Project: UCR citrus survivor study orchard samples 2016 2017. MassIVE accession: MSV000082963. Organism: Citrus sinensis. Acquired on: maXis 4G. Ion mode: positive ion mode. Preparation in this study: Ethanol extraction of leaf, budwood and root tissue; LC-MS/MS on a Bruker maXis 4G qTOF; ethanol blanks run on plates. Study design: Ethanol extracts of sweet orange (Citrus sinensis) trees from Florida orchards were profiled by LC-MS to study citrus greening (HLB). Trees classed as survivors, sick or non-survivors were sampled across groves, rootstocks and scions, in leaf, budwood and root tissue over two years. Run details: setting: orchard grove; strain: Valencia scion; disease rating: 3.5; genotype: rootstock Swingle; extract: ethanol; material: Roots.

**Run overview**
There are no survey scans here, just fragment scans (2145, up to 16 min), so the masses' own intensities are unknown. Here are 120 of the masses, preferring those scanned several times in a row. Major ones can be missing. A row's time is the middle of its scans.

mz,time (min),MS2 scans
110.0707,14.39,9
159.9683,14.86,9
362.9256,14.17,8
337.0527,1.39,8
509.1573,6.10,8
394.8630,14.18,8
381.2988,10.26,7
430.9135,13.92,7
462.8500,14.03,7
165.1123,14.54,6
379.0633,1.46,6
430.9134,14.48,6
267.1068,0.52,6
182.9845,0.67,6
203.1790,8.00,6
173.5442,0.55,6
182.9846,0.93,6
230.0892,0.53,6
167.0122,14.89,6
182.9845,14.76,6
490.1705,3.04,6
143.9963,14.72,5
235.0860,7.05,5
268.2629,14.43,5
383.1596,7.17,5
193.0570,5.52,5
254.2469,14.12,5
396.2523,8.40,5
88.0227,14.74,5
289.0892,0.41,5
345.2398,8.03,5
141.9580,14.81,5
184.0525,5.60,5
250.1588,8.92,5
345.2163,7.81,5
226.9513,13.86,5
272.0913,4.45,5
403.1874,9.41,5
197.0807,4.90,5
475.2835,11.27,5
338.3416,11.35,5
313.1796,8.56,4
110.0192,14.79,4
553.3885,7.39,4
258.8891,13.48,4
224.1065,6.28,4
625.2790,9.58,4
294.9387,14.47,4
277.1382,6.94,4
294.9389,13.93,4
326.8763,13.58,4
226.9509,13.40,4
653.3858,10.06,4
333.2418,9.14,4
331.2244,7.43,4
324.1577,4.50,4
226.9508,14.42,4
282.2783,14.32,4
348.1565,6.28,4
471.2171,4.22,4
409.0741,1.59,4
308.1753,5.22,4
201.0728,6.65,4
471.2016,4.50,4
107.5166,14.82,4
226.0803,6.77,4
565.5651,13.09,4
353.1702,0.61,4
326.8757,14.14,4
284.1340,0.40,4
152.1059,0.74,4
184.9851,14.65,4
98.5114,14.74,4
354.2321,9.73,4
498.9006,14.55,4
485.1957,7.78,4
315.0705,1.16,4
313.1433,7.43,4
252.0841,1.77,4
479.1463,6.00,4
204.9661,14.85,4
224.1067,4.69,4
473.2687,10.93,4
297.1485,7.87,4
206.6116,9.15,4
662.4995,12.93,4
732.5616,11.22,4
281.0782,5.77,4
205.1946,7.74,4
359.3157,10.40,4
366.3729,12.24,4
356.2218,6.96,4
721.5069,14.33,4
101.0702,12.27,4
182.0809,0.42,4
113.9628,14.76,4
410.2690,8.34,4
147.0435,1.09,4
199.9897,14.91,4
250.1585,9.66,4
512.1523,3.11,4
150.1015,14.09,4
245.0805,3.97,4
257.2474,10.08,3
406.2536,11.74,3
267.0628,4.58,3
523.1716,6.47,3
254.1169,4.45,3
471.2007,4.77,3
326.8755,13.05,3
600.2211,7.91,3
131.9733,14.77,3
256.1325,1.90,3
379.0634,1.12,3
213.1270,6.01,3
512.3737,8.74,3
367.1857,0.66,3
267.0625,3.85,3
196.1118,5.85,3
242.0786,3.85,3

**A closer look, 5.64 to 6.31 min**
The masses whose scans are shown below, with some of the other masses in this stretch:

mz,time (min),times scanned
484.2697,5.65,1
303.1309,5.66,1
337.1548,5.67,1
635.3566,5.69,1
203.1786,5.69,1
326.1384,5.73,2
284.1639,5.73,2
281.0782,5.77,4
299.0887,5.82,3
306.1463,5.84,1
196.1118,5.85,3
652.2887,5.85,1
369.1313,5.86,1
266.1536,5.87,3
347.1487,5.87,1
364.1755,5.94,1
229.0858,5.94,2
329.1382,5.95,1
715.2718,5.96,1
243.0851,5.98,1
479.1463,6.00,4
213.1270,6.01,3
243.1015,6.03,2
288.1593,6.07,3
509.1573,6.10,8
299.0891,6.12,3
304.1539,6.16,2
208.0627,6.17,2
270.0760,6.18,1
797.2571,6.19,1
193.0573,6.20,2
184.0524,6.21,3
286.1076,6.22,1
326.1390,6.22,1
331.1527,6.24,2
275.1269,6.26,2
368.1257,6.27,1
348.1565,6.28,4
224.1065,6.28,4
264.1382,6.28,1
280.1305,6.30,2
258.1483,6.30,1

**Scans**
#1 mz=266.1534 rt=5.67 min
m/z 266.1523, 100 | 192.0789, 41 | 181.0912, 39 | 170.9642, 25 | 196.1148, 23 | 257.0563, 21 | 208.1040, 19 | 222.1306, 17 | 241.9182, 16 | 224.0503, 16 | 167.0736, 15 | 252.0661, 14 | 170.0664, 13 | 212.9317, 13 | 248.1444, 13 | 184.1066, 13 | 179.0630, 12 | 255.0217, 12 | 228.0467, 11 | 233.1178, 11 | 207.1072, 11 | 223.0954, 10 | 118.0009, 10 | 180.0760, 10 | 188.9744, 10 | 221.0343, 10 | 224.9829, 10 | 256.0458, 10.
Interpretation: Best ion formula, uncertain: C18H20NO+. Much of the strong signal is not assigned to this ion.

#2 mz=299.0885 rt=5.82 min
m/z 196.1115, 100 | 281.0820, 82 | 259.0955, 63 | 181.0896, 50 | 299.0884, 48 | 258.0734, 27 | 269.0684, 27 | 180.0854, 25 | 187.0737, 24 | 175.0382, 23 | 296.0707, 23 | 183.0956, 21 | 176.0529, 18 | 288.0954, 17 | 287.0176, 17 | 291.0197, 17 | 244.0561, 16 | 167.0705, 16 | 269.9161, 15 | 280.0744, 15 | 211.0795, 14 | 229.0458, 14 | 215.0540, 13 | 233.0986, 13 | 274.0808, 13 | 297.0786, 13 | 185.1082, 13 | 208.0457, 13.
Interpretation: Best ion formula, uncertain: C15H16NaO5+. This scan alone may not settle the call. Much of the strong signal is not assigned to this ion.

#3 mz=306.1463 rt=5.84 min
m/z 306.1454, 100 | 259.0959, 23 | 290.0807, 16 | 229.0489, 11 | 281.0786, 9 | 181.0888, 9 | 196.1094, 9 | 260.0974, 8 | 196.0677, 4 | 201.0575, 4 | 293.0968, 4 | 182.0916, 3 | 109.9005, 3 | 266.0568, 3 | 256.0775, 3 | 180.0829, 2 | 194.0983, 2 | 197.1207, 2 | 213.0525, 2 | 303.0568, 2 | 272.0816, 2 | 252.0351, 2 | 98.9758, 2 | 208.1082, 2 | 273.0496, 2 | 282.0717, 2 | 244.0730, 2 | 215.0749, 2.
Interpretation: The ion is C18H21NNaO2+. Another ion of the same compound would help confirm this.

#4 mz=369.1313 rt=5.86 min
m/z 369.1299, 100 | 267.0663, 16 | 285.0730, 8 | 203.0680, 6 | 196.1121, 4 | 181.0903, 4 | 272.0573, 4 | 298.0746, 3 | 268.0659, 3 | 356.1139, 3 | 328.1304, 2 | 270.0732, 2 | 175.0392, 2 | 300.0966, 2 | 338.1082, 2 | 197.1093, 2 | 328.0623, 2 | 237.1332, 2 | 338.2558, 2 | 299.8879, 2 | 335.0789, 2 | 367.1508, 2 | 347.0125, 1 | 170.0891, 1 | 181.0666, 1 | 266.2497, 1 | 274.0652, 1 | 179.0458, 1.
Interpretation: Best ion formula, uncertain: C19H22NaO6+. Confidence 0.81.
Fragment ions: 369.1299 = C19H22NaO6+ (precursor); 267.0663 = C16H11O4+; 179.0458 = C11H8NaO+ (loss of C8H14O5); 175.0392 = C10H7O3+ (loss of C9H15NaO3)
Chance of each structure for C19H22O6 [M+Na]+: CC(C)CC(=O)OC1c2c(ccc3ccc(=O)oc23)OC(C)(C)C1O (0.10); CCC(C)C(=O)OC1c2c(ccc3ccc(=O)oc23)OC(C)(C)C1O (0.05); something else (0.85)

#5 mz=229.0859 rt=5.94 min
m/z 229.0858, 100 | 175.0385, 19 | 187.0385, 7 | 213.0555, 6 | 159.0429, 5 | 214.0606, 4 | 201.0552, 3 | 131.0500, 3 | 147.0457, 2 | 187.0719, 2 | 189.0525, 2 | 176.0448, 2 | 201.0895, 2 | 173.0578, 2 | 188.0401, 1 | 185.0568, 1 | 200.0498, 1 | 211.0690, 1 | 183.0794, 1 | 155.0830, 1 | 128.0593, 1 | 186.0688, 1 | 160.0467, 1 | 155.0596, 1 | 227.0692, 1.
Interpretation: The ion is C14H13O3+. Confidence 1.00.
Fragment ions: 229.0858 = C14H13O3+ (precursor); 213.0555 = C13H9O3+ (loss of CH4); 201.0895 = C13H13O2+ (loss of CO); 201.0552 = C12H9O3+ (loss of C2H4); 189.0525 = C11H9O3+ (loss of C3H4); 187.0385 = C11H7O3+ (loss of C3H6); 183.0794 = C13H11O+ (loss of CH2O2); 175.0385 = C10H7O3+ (loss of C4H6); 173.0578 = C11H9O2+ (loss of C3H4O); 159.0429 = C10H7O2+ (loss of C4H6O); 131.0500 = C9H7O+ (loss of C5H6O2)

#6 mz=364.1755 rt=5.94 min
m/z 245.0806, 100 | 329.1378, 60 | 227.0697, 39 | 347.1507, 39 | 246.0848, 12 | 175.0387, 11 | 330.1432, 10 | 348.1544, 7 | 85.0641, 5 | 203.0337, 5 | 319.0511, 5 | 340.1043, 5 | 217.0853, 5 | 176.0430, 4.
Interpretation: [M+NH4]+ of C19H22O6; a weak lead is CC(C)CC(=O)OC1C(O)c2c(ccc3ccc(=O)oc23)OC1(C)C or something close to it. Confidence 0.51.
Fragment ions: 329.1378 = C19H21O5+ (loss of H2O + NH3); 245.0806 = C14H13O4+ (loss of C5H13NO2); 217.0853 = C13H13O3+ (loss of C6H13NO3); 203.0337 = C11H7O4+ (loss of C8H19NO2); 175.0387 = C10H7O3+ (loss of C9H19NO3); 85.0641 = C5H9O+
Chance of each structure for C19H22O6 [M+NH4]+: CC(C)CC(=O)OC1C(O)c2c(ccc3ccc(=O)oc23)OC1(C)C (0.34); CC(C)CC(=O)OC1c2c(ccc3ccc(=O)oc23)OC(C)(C)C1O (0.08); CCC(C)C(=O)OC1C(O)c2c(ccc3ccc(=O)oc23)OC1(C)C (0.06); CCC(C)C(=O)OC1c2c(ccc3ccc(=O)oc23)OC(C)(C)C1O (0.03); something else (0.49)

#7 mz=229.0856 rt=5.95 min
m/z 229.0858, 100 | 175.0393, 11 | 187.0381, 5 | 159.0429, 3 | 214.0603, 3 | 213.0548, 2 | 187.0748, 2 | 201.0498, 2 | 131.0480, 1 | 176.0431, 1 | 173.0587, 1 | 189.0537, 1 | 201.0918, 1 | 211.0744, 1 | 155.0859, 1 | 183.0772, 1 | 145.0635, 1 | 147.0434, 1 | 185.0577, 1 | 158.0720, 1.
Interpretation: The ion is C14H13O3+. Confidence 1.00.
Fragment ions: 229.0858 = C14H13O3+ (precursor); 213.0548 = C13H9O3+ (loss of CH4); 211.0744 = C14H11O2+ (loss of H2O); 201.0918 = C13H13O2+ (loss of CO); 189.0537 = C11H9O3+ (loss of C3H4); 187.0748 = C12H11O2+ (loss of C2H2O); 187.0381 = C11H7O3+ (loss of C3H6); 185.0577 = C12H9O2+ (loss of C2H4O); 175.0393 = C10H7O3+ (loss of C4H6); 173.0587 = C11H9O2+ (loss of C3H4O); 159.0429 = C10H7O2+ (loss of C4H6O); 155.0859 = C12H11+ (loss of C2H2O3); 147.0434 = C9H7O2+ (loss of C5H6O); 145.0635 = C10H9O+ (loss of C4H4O2); 131.0480 = C9H7O+ (loss of C5H6O2)

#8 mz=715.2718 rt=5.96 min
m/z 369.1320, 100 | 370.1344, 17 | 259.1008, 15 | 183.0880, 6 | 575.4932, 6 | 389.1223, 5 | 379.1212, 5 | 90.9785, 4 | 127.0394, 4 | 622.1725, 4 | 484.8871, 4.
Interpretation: Comes out with scan 6, and the two masses fit one molecule, C19H22O6, as [M+NH4]+ there and [2M+Na]+ here. The ion is then C38H44NaO12+.
Fragment ions: 259.1008 = C8H19O9+; 127.0394 = C6H7O3+; 90.9785 = C3NaO2+

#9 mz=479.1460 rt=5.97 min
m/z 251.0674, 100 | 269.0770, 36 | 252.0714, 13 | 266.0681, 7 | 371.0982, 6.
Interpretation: The ion is C28H24NaO6+. Confidence 0.99.
Fragment ions: 269.0770 = C14H14NaO4+

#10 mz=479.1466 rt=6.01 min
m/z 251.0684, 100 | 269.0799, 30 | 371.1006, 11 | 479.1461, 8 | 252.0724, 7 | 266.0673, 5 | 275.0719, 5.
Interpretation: The ion is C28H24NaO6+. Confidence 0.96.
Fragment ions: 479.1461 = C28H24NaO6+ (precursor); 371.1006 = C25H16NaO2+ (loss of C3H8O4); 269.0799 = C16H13O4+

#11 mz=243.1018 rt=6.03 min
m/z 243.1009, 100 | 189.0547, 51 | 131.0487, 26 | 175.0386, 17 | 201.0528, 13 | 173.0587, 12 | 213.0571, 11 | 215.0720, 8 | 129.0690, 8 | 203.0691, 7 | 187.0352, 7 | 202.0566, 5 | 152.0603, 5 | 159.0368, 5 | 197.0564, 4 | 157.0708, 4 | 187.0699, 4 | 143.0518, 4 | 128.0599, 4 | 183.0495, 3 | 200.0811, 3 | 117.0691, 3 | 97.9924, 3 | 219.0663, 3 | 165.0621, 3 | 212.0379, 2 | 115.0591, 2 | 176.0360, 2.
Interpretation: The ion is C15H15O3+. Confidence 1.00. Likely class: Coumarins and derivatives.
Fragment ions: 243.1009 = C15H15O3+ (precursor); 203.0691 = C12H11O3+ (loss of C3H4); 201.0528 = C12H9O3+ (loss of C3H6); 189.0547 = C11H9O3+ (loss of C4H6); 175.0386 = C10H7O3+ (loss of C5H8); 173.0587 = C11H9O2+ (loss of C4H6O); 131.0487 = C9H7O+ (loss of C6H8O2); 129.0690 = C10H9+ (loss of C5H6O3); 117.0691 = C9H9+ (loss of C6H6O3)

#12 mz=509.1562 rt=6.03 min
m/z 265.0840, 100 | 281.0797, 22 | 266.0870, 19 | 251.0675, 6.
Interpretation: Likely formula C29H26O7 ([M+Na]+, ion C29H26NaO7+). Confidence 0.87.

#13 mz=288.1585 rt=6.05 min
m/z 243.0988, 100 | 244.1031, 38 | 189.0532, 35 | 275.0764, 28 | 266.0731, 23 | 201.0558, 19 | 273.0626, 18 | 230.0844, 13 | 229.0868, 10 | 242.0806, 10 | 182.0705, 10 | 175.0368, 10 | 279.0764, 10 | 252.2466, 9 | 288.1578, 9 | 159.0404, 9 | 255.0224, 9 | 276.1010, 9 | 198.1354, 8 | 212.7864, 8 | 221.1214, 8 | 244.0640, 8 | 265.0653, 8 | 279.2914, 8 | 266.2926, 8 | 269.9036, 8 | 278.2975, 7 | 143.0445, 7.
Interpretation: Best ion formula, uncertain: C17H22NO3+.

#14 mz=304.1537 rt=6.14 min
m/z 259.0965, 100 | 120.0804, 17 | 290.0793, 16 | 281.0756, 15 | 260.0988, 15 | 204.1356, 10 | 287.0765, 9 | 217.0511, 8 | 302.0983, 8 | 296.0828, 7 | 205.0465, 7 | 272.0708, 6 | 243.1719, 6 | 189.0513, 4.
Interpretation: Likely formula C17H21NO4 ([M+H]+, ion C17H22NO4+). Confidence 0.75.
Fragment ions: 259.0965 = C15H15O4+ (loss of C2H7N); 120.0804 = C8H10N+ (loss of C9H12O4)

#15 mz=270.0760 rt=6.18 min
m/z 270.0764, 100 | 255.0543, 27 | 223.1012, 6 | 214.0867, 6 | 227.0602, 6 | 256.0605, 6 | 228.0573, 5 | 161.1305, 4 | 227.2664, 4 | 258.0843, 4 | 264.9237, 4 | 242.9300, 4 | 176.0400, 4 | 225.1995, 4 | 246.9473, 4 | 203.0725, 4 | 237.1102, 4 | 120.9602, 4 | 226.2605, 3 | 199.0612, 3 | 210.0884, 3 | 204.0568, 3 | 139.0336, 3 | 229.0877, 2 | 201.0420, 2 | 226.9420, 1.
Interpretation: Likely formula C15H11NO4 ([M+H]+, ion C15H12NO4+).

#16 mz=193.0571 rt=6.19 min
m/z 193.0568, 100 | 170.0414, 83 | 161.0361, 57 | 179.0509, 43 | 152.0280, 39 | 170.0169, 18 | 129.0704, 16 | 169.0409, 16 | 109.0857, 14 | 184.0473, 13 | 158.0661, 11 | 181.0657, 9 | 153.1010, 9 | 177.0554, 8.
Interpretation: Reads as calcium adduct ion (CaC6H17O2S+). Confidence 0.65.

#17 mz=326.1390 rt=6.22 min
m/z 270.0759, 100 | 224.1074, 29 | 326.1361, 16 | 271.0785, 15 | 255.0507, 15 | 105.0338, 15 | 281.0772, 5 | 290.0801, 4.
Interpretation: Likely formula C19H19NO4 ([M+H]+, ion C19H20NO4+). Confidence 0.77.
Fragment ions: 326.1361 = C19H20NO4+ (precursor); 281.0772 = C17H13O4+ (loss of C2H7N); 270.0759 = C15H12NO4+ (loss of C4H8); 224.1074 = C15H14NO+ (loss of C4H6O3); 105.0338 = C7H5O+
Chance of each structure for C19H19NO4 [M+H]+: Junosine, CC(C)=CCc1c(O)cc2c(c1O)c(=O)c1cccc(O)c1n2C (0.10); Buxifoliadine C, COc1cc2[nH]c3c(O)cccc3c(=O)c2c(O)c1CC=C(C)C (0.07); something else (0.83)

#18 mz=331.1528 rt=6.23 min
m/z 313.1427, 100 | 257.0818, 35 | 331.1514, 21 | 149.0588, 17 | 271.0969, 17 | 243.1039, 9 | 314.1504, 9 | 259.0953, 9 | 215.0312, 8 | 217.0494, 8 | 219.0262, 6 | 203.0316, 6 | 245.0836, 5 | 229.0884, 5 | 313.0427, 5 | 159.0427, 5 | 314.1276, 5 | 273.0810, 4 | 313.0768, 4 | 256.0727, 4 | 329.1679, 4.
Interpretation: Likely formula C19H22O5 ([M+H]+, ion C19H23O5+). Confidence 0.92.
Fragment ions: 331.1514 = C19H23O5+ (precursor); 313.1427 = C19H21O4+ (loss of H2O); 271.0969 = C16H15O4+ (loss of C3H8O); 259.0953 = C15H15O4+ (loss of C4H8O); 257.0818 = C15H13O4+ (loss of C4H10O); 219.0262 = C11H7O5+ (loss of C8H16); 217.0494 = C12H9O4+ (loss of C7H14O); 215.0312 = C12H7O4+ (loss of C7H16O); 203.0316 = C11H7O4+ (loss of C8H16O); 159.0427 = C10H7O2+ (loss of C9H16O3); 149.0588 = C9H9O2+ (loss of C10H14O3)

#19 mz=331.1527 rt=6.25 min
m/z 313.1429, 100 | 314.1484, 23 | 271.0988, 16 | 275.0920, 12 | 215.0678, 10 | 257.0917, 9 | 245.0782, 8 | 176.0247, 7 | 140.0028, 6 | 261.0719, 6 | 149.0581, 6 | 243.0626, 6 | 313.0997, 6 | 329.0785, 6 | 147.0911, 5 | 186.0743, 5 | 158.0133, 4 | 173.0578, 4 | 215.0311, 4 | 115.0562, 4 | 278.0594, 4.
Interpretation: Best ion formula, uncertain: C19H23O5+. Confidence 0.59.
Fragment ions: 313.1429 = C19H21O4+ (loss of H2O); 275.0920 = C15H15O5+ (loss of C4H8); 245.0782 = C14H13O4+ (loss of C5H10O); 243.0626 = C14H11O4+ (loss of C5H12O); 215.0678 = C13H11O3+ (loss of C6H12O2); 215.0311 = C12H7O4+ (loss of C7H16O); 173.0578 = C11H9O2+ (loss of C8H14O3); 149.0581 = C9H9O2+ (loss of C10H14O3)

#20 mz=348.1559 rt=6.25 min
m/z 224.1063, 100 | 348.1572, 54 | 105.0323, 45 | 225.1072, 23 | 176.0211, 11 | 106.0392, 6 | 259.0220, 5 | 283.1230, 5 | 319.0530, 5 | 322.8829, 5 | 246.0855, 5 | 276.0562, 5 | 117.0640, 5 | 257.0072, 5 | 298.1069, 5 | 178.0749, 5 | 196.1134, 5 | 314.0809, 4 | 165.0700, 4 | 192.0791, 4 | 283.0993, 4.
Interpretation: Likely formula C20H23NO3 ([M+Na]+, ion C20H23NNaO3+). This scan alone may not settle the call. Confidence 0.86.
Fragment ions: 348.1572 = C20H23NNaO3+ (precursor); 224.1063 = C15H14NO+ (loss of C5H9NaO2); 165.0700 = C13H9+ (loss of C7H14NNaO3); 105.0323 = C7H5O+

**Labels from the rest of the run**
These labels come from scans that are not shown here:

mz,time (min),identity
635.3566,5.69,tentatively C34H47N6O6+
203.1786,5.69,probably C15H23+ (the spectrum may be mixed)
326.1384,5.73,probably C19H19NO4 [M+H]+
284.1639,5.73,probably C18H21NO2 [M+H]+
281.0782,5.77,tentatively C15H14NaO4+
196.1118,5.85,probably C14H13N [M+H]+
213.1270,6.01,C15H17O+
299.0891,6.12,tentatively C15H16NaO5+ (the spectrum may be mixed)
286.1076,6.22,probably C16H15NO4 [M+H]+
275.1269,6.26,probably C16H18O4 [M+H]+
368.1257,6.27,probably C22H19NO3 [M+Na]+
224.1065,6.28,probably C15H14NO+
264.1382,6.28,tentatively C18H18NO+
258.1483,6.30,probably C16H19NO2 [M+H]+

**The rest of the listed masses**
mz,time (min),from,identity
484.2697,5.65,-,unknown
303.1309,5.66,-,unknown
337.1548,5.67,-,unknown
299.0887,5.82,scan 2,tentatively C15H16NaO5+ (the spectrum may be mixed)
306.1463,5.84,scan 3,probably C18H21NNaO2+
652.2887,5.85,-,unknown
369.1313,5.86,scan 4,tentatively C19H22NaO6+
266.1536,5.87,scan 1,tentatively C18H20NO+ (the spectrum may be mixed)
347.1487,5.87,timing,probably [M+H]+ of the molecule that gives 364.1755 (C19H22O6)
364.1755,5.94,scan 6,"tentatively CC(C)CC(=O)OC1C(O)c2c(ccc3ccc(=O)oc23)OC1(C)C or an isomer, C19H22O6 [M+NH4]+"
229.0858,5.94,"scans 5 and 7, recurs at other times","C14H13O3+ (perhaps background, or a peak's tail)"
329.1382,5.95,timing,probably [M+H-H2O]+ of the molecule that gives 364.1755 (C19H22O6)
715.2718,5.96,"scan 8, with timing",probably [2M+Na]+ of the molecule that gives 364.1755 (C19H22O6)
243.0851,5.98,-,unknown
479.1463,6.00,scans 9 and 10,C28H24NaO6+
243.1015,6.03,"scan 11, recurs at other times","C15H15O3+ (perhaps background, or a peak's tail)"
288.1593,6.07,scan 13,tentatively C17H22NO3+
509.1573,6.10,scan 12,probably C29H26O7 [M+Na]+
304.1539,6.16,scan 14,probably C17H21NO4 [M+H]+
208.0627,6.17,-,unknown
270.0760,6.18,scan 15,probably C15H11NO4 [M+H]+
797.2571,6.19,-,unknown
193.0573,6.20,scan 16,probably a calcium adduct ion
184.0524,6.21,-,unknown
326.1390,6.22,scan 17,probably C19H19NO4 [M+H]+
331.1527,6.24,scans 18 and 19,probably C19H22O5 [M+H]+
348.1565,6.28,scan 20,probably C20H23NO3 [M+Na]+
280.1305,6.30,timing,probably [M+Na]+ of the molecule that gives 258.1483 (C16H19NO2)

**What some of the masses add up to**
- At 5.94 min, 4 masses probably come from one molecule, tentatively CC(C)CC(=O)OC1C(O)c2c(ccc3ccc(=O)oc23)OC1(C)C or an isomer (C19H22O6): 364.1755 [M+NH4]+, 347.1487 [M+H]+, 329.1382 [M+H-H2O]+ and 715.2718 [2M+Na]+.
- At 6.30 min, 2 masses probably come from one molecule, C16H19NO2: 258.1483 [M+H]+ and 280.1305 [M+Na]+.